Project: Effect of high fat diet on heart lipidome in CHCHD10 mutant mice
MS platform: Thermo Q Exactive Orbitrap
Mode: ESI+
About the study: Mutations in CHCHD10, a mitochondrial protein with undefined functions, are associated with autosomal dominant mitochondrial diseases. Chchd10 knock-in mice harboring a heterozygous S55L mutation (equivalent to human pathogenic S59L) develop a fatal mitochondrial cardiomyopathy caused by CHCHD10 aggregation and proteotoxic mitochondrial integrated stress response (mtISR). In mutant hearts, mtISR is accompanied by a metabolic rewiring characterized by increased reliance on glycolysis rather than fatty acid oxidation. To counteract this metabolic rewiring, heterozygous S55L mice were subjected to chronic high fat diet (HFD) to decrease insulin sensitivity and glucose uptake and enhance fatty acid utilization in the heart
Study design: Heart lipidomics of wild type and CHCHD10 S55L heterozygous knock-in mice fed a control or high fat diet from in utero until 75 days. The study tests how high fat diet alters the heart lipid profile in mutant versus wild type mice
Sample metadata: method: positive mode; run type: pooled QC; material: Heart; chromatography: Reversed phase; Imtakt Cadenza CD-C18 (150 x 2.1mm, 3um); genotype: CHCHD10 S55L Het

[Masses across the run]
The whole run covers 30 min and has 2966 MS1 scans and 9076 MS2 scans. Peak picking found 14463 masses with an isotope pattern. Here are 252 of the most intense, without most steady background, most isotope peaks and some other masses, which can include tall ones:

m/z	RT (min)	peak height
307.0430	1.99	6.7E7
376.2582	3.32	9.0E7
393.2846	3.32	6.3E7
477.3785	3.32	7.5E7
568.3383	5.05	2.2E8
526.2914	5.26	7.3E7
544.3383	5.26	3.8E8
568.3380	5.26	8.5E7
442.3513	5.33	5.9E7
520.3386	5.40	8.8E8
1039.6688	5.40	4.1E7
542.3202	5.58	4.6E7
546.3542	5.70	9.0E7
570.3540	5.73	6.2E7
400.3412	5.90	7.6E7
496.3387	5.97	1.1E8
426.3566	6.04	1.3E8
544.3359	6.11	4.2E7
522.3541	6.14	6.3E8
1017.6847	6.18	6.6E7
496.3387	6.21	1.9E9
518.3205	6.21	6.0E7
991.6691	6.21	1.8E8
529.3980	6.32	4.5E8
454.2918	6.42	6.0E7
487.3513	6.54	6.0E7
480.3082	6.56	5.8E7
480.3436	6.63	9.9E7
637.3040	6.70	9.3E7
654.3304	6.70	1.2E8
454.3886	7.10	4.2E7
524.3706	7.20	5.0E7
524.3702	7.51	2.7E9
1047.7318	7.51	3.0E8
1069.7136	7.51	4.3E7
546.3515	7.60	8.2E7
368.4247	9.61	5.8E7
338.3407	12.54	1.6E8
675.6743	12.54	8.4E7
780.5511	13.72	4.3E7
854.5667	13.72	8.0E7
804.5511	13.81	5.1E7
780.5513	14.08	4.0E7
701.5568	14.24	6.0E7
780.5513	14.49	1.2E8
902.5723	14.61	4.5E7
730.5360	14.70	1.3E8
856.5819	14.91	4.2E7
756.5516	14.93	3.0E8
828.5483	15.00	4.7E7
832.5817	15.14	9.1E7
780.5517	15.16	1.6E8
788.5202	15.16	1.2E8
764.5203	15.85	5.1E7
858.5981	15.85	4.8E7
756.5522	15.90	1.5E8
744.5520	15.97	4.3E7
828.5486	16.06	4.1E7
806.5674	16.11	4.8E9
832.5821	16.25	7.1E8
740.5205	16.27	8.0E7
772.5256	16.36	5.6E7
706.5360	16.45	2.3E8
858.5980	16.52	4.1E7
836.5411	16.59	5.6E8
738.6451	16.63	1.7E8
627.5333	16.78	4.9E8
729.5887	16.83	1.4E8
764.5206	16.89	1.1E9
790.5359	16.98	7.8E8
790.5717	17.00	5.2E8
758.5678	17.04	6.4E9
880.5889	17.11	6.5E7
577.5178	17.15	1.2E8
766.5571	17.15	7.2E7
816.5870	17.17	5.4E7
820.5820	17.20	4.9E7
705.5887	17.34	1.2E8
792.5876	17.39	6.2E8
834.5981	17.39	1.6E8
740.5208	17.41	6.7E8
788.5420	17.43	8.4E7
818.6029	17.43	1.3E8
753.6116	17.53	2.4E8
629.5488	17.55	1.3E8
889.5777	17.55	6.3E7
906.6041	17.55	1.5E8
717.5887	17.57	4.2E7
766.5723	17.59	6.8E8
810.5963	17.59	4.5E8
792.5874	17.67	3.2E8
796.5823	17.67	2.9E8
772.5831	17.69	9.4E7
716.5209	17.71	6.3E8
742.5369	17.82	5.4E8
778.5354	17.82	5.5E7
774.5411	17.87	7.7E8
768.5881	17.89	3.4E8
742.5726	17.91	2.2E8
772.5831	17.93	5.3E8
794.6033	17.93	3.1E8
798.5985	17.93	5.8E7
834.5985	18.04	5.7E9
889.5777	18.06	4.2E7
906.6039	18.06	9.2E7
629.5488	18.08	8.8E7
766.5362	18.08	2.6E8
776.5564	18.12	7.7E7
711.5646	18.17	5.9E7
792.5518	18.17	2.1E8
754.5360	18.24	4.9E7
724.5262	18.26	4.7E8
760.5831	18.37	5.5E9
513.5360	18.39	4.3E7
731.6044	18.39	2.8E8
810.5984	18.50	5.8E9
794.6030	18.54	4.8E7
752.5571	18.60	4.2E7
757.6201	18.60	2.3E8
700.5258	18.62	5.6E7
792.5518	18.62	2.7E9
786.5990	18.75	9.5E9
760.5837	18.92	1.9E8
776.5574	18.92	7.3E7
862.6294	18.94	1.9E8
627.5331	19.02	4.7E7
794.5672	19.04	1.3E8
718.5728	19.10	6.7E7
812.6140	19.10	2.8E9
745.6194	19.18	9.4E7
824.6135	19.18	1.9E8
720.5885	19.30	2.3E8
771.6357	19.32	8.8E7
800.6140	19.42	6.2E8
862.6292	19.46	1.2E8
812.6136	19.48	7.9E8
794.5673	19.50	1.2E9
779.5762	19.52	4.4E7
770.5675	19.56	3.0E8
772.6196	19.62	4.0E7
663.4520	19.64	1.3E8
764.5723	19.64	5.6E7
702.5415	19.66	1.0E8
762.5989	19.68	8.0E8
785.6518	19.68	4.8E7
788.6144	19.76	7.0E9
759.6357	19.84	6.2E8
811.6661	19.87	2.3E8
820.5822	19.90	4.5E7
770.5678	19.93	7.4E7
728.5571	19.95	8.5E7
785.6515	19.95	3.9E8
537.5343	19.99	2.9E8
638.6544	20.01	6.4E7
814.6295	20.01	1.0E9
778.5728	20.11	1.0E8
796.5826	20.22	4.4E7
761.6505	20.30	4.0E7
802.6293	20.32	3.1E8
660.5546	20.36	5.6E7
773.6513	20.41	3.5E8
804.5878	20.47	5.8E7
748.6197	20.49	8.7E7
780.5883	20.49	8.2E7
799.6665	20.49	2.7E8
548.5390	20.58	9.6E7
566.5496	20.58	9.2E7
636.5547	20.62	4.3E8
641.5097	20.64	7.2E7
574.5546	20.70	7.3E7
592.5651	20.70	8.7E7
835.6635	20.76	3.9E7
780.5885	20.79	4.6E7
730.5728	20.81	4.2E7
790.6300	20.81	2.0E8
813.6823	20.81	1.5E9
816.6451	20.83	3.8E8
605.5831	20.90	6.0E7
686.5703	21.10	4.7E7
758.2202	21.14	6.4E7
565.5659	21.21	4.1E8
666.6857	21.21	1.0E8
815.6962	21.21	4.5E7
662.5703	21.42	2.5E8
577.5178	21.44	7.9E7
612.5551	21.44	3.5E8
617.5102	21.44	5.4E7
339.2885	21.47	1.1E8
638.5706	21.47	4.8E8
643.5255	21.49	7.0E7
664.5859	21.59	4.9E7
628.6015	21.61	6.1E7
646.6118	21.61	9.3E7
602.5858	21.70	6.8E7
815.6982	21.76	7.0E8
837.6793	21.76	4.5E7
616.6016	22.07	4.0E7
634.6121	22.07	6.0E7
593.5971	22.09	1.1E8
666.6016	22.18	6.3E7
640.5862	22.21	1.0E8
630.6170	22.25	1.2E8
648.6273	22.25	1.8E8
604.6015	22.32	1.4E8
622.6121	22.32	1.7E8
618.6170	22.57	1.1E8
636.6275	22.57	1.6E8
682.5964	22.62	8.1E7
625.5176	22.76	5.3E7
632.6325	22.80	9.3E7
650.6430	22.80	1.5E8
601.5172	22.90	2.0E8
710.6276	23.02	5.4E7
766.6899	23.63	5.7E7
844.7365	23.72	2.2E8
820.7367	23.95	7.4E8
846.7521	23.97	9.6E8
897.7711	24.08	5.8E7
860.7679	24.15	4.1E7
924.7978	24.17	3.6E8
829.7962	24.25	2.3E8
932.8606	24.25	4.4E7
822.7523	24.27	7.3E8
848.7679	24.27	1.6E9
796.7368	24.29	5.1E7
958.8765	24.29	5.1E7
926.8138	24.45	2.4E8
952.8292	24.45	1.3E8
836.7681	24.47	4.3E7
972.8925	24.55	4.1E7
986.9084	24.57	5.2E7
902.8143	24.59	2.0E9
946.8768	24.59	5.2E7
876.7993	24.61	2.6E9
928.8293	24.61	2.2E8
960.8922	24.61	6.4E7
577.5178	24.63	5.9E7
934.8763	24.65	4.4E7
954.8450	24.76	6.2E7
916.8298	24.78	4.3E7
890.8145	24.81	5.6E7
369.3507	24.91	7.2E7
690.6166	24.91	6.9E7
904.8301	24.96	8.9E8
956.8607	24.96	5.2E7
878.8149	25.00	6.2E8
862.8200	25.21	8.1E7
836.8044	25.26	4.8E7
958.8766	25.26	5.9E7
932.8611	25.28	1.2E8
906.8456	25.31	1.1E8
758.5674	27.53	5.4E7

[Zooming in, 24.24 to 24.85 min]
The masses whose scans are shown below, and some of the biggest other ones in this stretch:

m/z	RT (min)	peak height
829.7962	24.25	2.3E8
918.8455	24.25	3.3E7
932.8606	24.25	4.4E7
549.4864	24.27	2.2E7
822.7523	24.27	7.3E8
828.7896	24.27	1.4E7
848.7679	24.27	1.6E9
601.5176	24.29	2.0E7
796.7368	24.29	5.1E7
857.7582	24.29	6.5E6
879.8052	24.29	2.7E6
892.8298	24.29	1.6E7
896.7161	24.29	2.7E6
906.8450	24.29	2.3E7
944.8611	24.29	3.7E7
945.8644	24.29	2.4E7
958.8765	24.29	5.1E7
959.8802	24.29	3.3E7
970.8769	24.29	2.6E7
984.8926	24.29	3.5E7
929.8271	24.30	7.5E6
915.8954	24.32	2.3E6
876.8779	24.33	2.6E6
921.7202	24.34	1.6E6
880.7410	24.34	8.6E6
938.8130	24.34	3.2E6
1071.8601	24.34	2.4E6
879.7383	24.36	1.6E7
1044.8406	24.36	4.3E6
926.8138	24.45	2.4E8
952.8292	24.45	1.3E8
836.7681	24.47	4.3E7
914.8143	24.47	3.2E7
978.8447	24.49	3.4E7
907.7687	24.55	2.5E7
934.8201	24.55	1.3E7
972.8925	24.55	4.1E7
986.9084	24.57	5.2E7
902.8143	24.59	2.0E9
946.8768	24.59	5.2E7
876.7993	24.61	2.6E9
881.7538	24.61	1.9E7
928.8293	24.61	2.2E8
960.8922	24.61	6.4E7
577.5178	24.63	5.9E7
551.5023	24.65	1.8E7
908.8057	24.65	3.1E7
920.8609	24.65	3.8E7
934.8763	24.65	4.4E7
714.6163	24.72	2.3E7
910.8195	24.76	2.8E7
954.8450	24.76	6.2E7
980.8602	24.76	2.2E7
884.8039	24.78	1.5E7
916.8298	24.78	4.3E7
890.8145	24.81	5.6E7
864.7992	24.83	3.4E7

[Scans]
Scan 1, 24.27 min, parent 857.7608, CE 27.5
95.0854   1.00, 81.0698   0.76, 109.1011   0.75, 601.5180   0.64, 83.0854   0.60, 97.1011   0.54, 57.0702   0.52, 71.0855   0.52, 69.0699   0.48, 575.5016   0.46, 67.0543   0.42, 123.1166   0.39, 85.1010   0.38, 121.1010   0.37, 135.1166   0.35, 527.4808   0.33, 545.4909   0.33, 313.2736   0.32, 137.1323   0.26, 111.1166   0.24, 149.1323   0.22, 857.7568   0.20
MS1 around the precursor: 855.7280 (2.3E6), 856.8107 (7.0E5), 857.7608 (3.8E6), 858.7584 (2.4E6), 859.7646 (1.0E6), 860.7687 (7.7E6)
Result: Ion C55H101O6+, likely [M+H]+ of C55H100O6; structure open.
Peak assignments:
  857.7568: precursor
  601.5180: C39H69O4+
  575.5016: C37H67O4+
  545.4909: C36H65O3+
  527.4808: C36H63O2+
  313.2736: C19H37O3+
  149.1323: C11H17+
  137.1323: C10H17+
  135.1166: C10H15+
  123.1166: C9H15+
  121.1010: C9H13+
  111.1166: C8H15+
  109.1011: C8H13+
  97.1011: C7H13+
  95.0854: C7H11+
  85.1010: C6H13+
  83.0854: C6H11+
  81.0698: C6H9+
  71.0855: C5H11+
  69.0699: C5H9+
  67.0543: C5H7+
  57.0702: C4H9+

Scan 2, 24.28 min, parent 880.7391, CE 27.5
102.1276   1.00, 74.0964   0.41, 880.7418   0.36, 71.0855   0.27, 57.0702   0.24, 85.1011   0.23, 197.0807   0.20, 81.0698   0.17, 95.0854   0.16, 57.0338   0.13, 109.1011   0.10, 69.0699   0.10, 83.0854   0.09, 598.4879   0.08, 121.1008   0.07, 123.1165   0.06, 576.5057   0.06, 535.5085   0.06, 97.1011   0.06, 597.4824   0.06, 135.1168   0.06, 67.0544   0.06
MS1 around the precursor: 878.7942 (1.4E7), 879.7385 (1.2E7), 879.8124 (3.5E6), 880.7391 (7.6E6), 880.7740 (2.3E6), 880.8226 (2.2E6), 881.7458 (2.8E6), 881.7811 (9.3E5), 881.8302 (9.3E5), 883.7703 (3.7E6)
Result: Composition C55H100NaO6+; not identified further. Class: Glycerolipids. What was isolated is the M+1 isotope of that ion.

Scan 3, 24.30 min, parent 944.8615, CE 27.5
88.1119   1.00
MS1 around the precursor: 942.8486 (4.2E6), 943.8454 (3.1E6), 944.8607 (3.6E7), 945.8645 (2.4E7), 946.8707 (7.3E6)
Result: Best ion formula, uncertain: C60H114NO6+. This scan alone may not settle the call.

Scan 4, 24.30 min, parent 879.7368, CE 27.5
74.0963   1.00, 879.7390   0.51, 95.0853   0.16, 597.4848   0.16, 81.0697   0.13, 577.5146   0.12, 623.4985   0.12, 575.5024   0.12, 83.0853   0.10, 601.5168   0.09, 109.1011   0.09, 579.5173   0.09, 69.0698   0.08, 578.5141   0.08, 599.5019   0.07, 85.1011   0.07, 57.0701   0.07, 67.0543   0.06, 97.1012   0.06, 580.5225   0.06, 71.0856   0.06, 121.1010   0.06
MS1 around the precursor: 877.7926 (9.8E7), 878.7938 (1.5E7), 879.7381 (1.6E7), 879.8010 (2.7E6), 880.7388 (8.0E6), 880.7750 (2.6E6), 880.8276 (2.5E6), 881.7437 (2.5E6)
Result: Composition C55H100NaO6+; not identified further.

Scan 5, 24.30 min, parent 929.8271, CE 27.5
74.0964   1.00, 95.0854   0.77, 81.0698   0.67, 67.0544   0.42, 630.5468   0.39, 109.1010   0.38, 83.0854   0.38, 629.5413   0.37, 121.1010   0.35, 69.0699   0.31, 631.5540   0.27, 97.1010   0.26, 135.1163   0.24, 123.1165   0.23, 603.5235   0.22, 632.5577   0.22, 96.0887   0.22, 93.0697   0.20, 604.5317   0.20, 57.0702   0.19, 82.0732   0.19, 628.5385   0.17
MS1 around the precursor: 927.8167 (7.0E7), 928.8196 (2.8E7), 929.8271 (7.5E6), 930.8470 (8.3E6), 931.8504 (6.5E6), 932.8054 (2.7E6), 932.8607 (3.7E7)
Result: Composition C58H109N2O6+; not identified further. Another ion of the same compound would help confirm this.
Peak assignments:
  631.5540: C40H73NO4+•
  630.5468: C40H72NO4+
  135.1163: C10H15+
  123.1165: C9H15+
  121.1010: C9H13+
  109.1010: C8H13+
  97.1010: C7H13+
  95.0854: C7H11+
  93.0697: C7H9+
  83.0854: C6H11+
  81.0698: C6H9+
  74.0964: C4H12N+
  69.0699: C5H9+
  67.0544: C5H7+
  57.0702: C4H9+

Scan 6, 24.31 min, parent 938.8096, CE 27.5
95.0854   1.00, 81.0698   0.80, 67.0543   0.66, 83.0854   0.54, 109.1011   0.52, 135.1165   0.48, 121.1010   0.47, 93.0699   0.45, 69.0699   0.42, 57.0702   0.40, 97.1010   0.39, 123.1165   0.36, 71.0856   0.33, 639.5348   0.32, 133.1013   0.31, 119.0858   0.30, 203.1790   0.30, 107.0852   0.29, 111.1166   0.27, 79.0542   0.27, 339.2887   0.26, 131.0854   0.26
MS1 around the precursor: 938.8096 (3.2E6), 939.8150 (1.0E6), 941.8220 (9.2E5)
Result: Composition C60H108NO6+; not identified further. Class: Glycerolipids.
Peak assignments:
  639.5348: C42H71O4+
  339.2887: C21H39O3+
  203.1790: C15H23+
  135.1165: C10H15+
  133.1013: C10H13+
  131.0854: C10H11+
  123.1165: C9H15+
  121.1010: C9H13+
  119.0858: C9H11+
  111.1166: C8H15+
  109.1011: C8H13+
  107.0852: C8H11+
  97.1010: C7H13+
  95.0854: C7H11+
  93.0699: C7H9+
  83.0854: C6H11+
  81.0698: C6H9+
  79.0542: C6H7+
  71.0856: C5H11+
  69.0699: C5H9+
  67.0543: C5H7+
  57.0702: C4H9+

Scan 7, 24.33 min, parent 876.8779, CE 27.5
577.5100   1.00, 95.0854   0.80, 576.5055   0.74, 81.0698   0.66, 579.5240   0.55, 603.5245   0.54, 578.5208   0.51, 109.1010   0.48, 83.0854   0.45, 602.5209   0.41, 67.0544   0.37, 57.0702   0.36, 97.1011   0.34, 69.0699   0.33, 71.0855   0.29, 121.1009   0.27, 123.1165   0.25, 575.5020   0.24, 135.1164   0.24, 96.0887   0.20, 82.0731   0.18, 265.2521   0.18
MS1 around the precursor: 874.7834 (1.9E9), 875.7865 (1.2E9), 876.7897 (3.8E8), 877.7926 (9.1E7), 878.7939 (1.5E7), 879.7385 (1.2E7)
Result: Fragments with one fitting formula: 135.1164 C10H15+, 123.1165 C9H15+, 121.1009 C9H13+, 109.1010 C8H13+, 97.1011 C7H13+, 95.0854 C7H11+, 83.0854 C6H11+, 81.0698 C6H9+, 71.0855 C5H11+, 69.0699 C5H9+, 67.0544 C5H7+, 57.0702 C4H9+. The spectrum may be mixed.

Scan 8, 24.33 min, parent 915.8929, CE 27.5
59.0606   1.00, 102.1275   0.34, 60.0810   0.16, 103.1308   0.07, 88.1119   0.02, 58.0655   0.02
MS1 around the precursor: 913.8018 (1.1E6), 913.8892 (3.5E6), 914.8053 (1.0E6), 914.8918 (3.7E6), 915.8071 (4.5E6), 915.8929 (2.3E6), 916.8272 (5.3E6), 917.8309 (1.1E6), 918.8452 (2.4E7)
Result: Fragments with one fitting formula: 102.1275 C6H16N+, 60.0810 C3H10N+, 59.0606 C2H7N2+. The spectrum may be mixed.

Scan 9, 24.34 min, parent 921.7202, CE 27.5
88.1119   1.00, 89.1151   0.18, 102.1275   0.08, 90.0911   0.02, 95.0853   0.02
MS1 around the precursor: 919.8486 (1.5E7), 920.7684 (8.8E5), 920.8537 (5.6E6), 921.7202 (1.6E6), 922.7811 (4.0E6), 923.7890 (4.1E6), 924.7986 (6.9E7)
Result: Fragments with one fitting formula: 102.1275 C6H16N+, 88.1119 C5H14N+.

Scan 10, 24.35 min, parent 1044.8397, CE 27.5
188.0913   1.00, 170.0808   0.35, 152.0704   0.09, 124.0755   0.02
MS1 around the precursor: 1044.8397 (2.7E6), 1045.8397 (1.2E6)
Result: Fragments with one fitting formula: 170.0808 C8H12NO3+, 152.0704 C8H10NO2+.

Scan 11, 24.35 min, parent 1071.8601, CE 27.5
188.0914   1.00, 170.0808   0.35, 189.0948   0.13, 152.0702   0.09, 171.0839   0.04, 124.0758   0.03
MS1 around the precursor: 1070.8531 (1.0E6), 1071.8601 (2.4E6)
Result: Fragments with one fitting formula: 170.0808 C8H12NO3+, 152.0702 C8H10NO2+.

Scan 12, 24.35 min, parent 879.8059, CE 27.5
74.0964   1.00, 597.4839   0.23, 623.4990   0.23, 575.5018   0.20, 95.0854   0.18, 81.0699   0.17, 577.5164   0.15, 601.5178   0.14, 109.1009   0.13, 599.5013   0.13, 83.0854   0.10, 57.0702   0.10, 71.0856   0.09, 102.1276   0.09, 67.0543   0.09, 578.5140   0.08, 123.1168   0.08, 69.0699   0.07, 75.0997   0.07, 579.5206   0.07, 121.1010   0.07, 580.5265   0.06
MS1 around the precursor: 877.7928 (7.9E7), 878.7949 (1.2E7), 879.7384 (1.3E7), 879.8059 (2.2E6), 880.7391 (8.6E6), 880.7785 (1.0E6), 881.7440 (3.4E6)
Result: Fragments with one fitting formula: 123.1168 C9H15+, 121.1010 C9H13+, 109.1009 C8H13+, 102.1276 C6H16N+, 95.0854 C7H11+, 83.0854 C6H11+, 81.0699 C6H9+, 74.0964 C4H12N+, 71.0856 C5H11+, 69.0699 C5H9+, 67.0543 C5H7+, 57.0702 C4H9+. The spectrum may be mixed.

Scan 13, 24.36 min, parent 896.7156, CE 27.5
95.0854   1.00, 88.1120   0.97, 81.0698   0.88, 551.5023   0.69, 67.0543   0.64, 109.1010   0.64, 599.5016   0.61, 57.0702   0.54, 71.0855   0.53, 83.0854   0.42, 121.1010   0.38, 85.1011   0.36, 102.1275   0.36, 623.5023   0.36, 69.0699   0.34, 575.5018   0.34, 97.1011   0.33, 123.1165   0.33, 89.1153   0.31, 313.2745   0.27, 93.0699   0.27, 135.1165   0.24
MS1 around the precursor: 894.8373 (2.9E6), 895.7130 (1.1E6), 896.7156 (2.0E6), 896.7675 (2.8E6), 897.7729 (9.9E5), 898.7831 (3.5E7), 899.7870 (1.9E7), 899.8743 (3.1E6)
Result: Fragments with one fitting formula: 135.1165 C10H15+, 123.1165 C9H15+, 121.1010 C9H13+, 109.1010 C8H13+, 102.1275 C6H16N+, 97.1011 C7H13+, 95.0854 C7H11+, 93.0699 C7H9+, 88.1120 C5H14N+, 85.1011 C6H13+, 83.0854 C6H11+, 81.0698 C6H9+, 71.0855 C5H11+, 69.0699 C5H9+, 67.0543 C5H7+, 57.0702 C4H9+. The spectrum may be mixed.

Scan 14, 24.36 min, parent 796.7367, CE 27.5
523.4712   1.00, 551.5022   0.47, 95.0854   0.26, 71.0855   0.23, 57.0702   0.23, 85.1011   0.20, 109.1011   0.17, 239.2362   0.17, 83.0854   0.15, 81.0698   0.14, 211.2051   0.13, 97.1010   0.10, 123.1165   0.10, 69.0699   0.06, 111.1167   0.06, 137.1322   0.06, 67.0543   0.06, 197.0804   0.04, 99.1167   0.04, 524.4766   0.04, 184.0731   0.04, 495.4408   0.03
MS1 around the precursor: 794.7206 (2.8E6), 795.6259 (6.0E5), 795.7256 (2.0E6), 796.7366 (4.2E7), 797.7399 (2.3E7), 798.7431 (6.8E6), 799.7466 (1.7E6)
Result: triacylglycerol; TG 46:0; C49H94O6; [M+NH4]+. Only the total of carbons and double bonds is known.
Peak assignments:
  551.5022: C35H67O4+
  523.4712: C33H63O4+
  239.2362: C16H31O+
  211.2051: C14H27O+
  197.0804: C10H13O4+
  137.1322: C10H17+
  123.1165: C9H15+
  111.1167: C8H15+
  109.1011: C8H13+
  99.1167: C7H15+
  97.1010: C7H13+
  95.0854: C7H11+
  85.1011: C6H13+
  83.0854: C6H11+
  81.0698: C6H9+
  71.0855: C5H11+
  69.0699: C5H9+
  67.0543: C5H7+
  57.0702: C4H9+

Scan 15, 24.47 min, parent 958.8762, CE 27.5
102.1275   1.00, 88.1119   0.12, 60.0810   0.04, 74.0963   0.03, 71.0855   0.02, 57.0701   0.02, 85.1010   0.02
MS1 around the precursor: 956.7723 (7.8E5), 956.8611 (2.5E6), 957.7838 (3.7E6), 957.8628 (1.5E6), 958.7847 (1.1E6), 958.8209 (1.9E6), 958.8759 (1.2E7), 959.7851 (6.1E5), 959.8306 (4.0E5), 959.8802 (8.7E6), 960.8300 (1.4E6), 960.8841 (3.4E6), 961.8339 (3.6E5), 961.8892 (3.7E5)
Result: Fragments with one fitting formula: 102.1275 C6H16N+, 88.1119 C5H14N+.

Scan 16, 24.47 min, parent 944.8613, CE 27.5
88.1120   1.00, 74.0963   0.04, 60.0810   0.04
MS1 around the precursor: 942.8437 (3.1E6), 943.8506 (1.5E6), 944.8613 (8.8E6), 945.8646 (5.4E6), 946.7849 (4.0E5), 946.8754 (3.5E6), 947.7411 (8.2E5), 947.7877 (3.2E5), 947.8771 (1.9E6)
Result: Best ion formula, uncertain: C60H114NO6+.

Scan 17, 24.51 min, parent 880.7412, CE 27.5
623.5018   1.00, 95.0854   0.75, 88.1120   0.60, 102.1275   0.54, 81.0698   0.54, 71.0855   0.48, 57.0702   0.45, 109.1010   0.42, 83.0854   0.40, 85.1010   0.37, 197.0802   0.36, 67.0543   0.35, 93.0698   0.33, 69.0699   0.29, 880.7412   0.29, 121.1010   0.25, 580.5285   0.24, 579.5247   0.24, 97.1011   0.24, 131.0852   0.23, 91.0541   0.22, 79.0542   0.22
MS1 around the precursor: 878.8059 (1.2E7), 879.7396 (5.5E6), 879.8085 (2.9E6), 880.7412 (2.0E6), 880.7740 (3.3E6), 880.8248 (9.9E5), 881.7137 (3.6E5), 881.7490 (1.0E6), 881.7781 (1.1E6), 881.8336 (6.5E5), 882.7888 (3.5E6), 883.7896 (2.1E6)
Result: Best ion formula, uncertain: C55H100NaO6+. The spectrum may be mixed.

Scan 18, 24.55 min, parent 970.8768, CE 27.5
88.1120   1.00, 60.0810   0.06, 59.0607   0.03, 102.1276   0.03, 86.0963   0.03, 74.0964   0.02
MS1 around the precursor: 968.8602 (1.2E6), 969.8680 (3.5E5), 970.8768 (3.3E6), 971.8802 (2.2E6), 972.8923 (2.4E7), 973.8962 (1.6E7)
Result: Composition C62H116NO6+; not identified further. Class: Glycerolipids.

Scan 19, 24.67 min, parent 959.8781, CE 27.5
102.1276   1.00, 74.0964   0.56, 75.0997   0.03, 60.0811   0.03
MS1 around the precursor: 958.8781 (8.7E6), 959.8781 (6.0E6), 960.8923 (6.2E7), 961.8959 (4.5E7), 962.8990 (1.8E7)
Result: Fragments with one fitting formula: 102.1276 C6H16N+, 74.0964 C4H12N+.

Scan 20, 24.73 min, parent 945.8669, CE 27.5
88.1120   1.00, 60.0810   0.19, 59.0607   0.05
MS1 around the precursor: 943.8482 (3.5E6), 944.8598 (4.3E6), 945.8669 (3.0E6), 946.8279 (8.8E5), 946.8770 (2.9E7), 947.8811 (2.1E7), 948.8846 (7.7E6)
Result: Fragments with one fitting formula: 88.1120 C5H14N+, 60.0810 C3H10N+, 59.0607 C2H7N2+.

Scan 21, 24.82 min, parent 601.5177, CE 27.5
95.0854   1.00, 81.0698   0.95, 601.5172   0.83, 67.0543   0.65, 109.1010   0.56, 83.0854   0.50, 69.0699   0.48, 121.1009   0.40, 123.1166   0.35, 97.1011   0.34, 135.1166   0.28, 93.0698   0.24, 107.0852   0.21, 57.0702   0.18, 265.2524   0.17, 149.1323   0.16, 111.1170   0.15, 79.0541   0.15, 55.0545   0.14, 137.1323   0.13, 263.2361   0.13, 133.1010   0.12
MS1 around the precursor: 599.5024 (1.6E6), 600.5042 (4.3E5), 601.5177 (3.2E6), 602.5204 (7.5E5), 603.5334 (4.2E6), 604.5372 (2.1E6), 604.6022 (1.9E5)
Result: Composition C39H69O4+; not identified further. Class: Glycerolipids.
Peak assignments:
  601.5172: precursor
  265.2524: C18H33O+
  263.2361: C18H31O+
  149.1323: C11H17+
  137.1323: C10H17+
  135.1166: C10H15+
  133.1010: C10H13+
  123.1166: C9H15+
  121.1009: C9H13+
  111.1170: C8H15+
  109.1010: C8H13+
  107.0852: C8H11+
  97.1011: C7H13+
  95.0854: C7H11+
  93.0698: C7H9+
  83.0854: C6H11+
  81.0698: C6H9+
  79.0541: C6H7+
  69.0699: C5H9+
  67.0543: C5H7+
  57.0702: C4H9+
  55.0545: C4H7+

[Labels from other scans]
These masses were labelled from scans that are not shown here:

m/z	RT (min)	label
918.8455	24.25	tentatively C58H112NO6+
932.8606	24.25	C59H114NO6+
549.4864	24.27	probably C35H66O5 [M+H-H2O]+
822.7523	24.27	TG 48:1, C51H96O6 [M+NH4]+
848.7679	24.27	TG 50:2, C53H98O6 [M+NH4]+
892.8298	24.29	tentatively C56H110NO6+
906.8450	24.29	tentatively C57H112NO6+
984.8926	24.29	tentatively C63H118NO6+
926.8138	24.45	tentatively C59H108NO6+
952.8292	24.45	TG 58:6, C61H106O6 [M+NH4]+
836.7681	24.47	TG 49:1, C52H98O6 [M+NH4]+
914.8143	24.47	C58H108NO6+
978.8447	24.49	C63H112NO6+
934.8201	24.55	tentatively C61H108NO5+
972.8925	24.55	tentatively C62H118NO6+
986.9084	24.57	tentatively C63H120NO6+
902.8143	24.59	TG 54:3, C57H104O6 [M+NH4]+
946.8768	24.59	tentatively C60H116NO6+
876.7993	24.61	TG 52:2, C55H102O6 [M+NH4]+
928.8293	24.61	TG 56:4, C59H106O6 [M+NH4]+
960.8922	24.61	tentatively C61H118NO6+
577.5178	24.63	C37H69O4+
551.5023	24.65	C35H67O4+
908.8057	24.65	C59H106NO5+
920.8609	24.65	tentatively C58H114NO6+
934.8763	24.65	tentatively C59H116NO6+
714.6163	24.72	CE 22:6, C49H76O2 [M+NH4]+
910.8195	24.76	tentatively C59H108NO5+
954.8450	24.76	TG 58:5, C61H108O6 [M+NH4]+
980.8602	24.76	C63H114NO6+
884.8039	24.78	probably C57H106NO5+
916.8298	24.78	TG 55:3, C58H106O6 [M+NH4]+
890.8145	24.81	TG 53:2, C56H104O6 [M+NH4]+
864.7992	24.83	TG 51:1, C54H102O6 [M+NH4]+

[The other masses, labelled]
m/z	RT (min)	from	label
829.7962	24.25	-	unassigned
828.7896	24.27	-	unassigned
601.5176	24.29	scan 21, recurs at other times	C39H69O4+ (perhaps background, or a peak's tail)
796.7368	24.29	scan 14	TG 46:0, C49H94O6 [M+NH4]+
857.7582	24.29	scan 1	probably C55H100O6 [M+H]+
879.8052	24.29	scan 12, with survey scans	probably an isotope peak of 874.7833
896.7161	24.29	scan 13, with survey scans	probably an isotope peak of 895.7131
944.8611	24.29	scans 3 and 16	tentatively C60H114NO6+
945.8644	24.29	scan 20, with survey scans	probably an isotope peak of 944.8611
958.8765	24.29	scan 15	unassigned
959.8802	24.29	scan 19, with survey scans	probably an isotope peak of 958.8765
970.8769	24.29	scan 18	C62H116NO6+
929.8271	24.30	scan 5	probably C58H109N2O6+
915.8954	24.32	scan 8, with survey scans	probably an isotope peak of 913.8884
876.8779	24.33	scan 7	unassigned
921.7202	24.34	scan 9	unassigned
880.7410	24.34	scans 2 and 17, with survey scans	probably an isotope peak of 879.7383
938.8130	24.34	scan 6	C60H108NO6+
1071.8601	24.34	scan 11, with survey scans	probably an isotope peak of 1070.8551
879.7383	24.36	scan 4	probably C55H100NaO6+
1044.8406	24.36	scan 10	unassigned
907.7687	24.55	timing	probably [M+Na]+ of the molecule that gives 902.8143 (TG 54:3)
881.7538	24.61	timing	probably [M+Na]+ of the molecule that gives 876.7993 (TG 52:2)

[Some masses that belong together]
- At 24.59 min, 2 masses probably come from one molecule, TG 54:3 (C57H104O6): 902.8143 [M+NH4]+ and 907.7687 [M+Na]+.
- At 24.61 min, 2 masses probably come from one molecule, TG 52:2 (C55H102O6): 876.7993 [M+NH4]+ and 881.7538 [M+Na]+.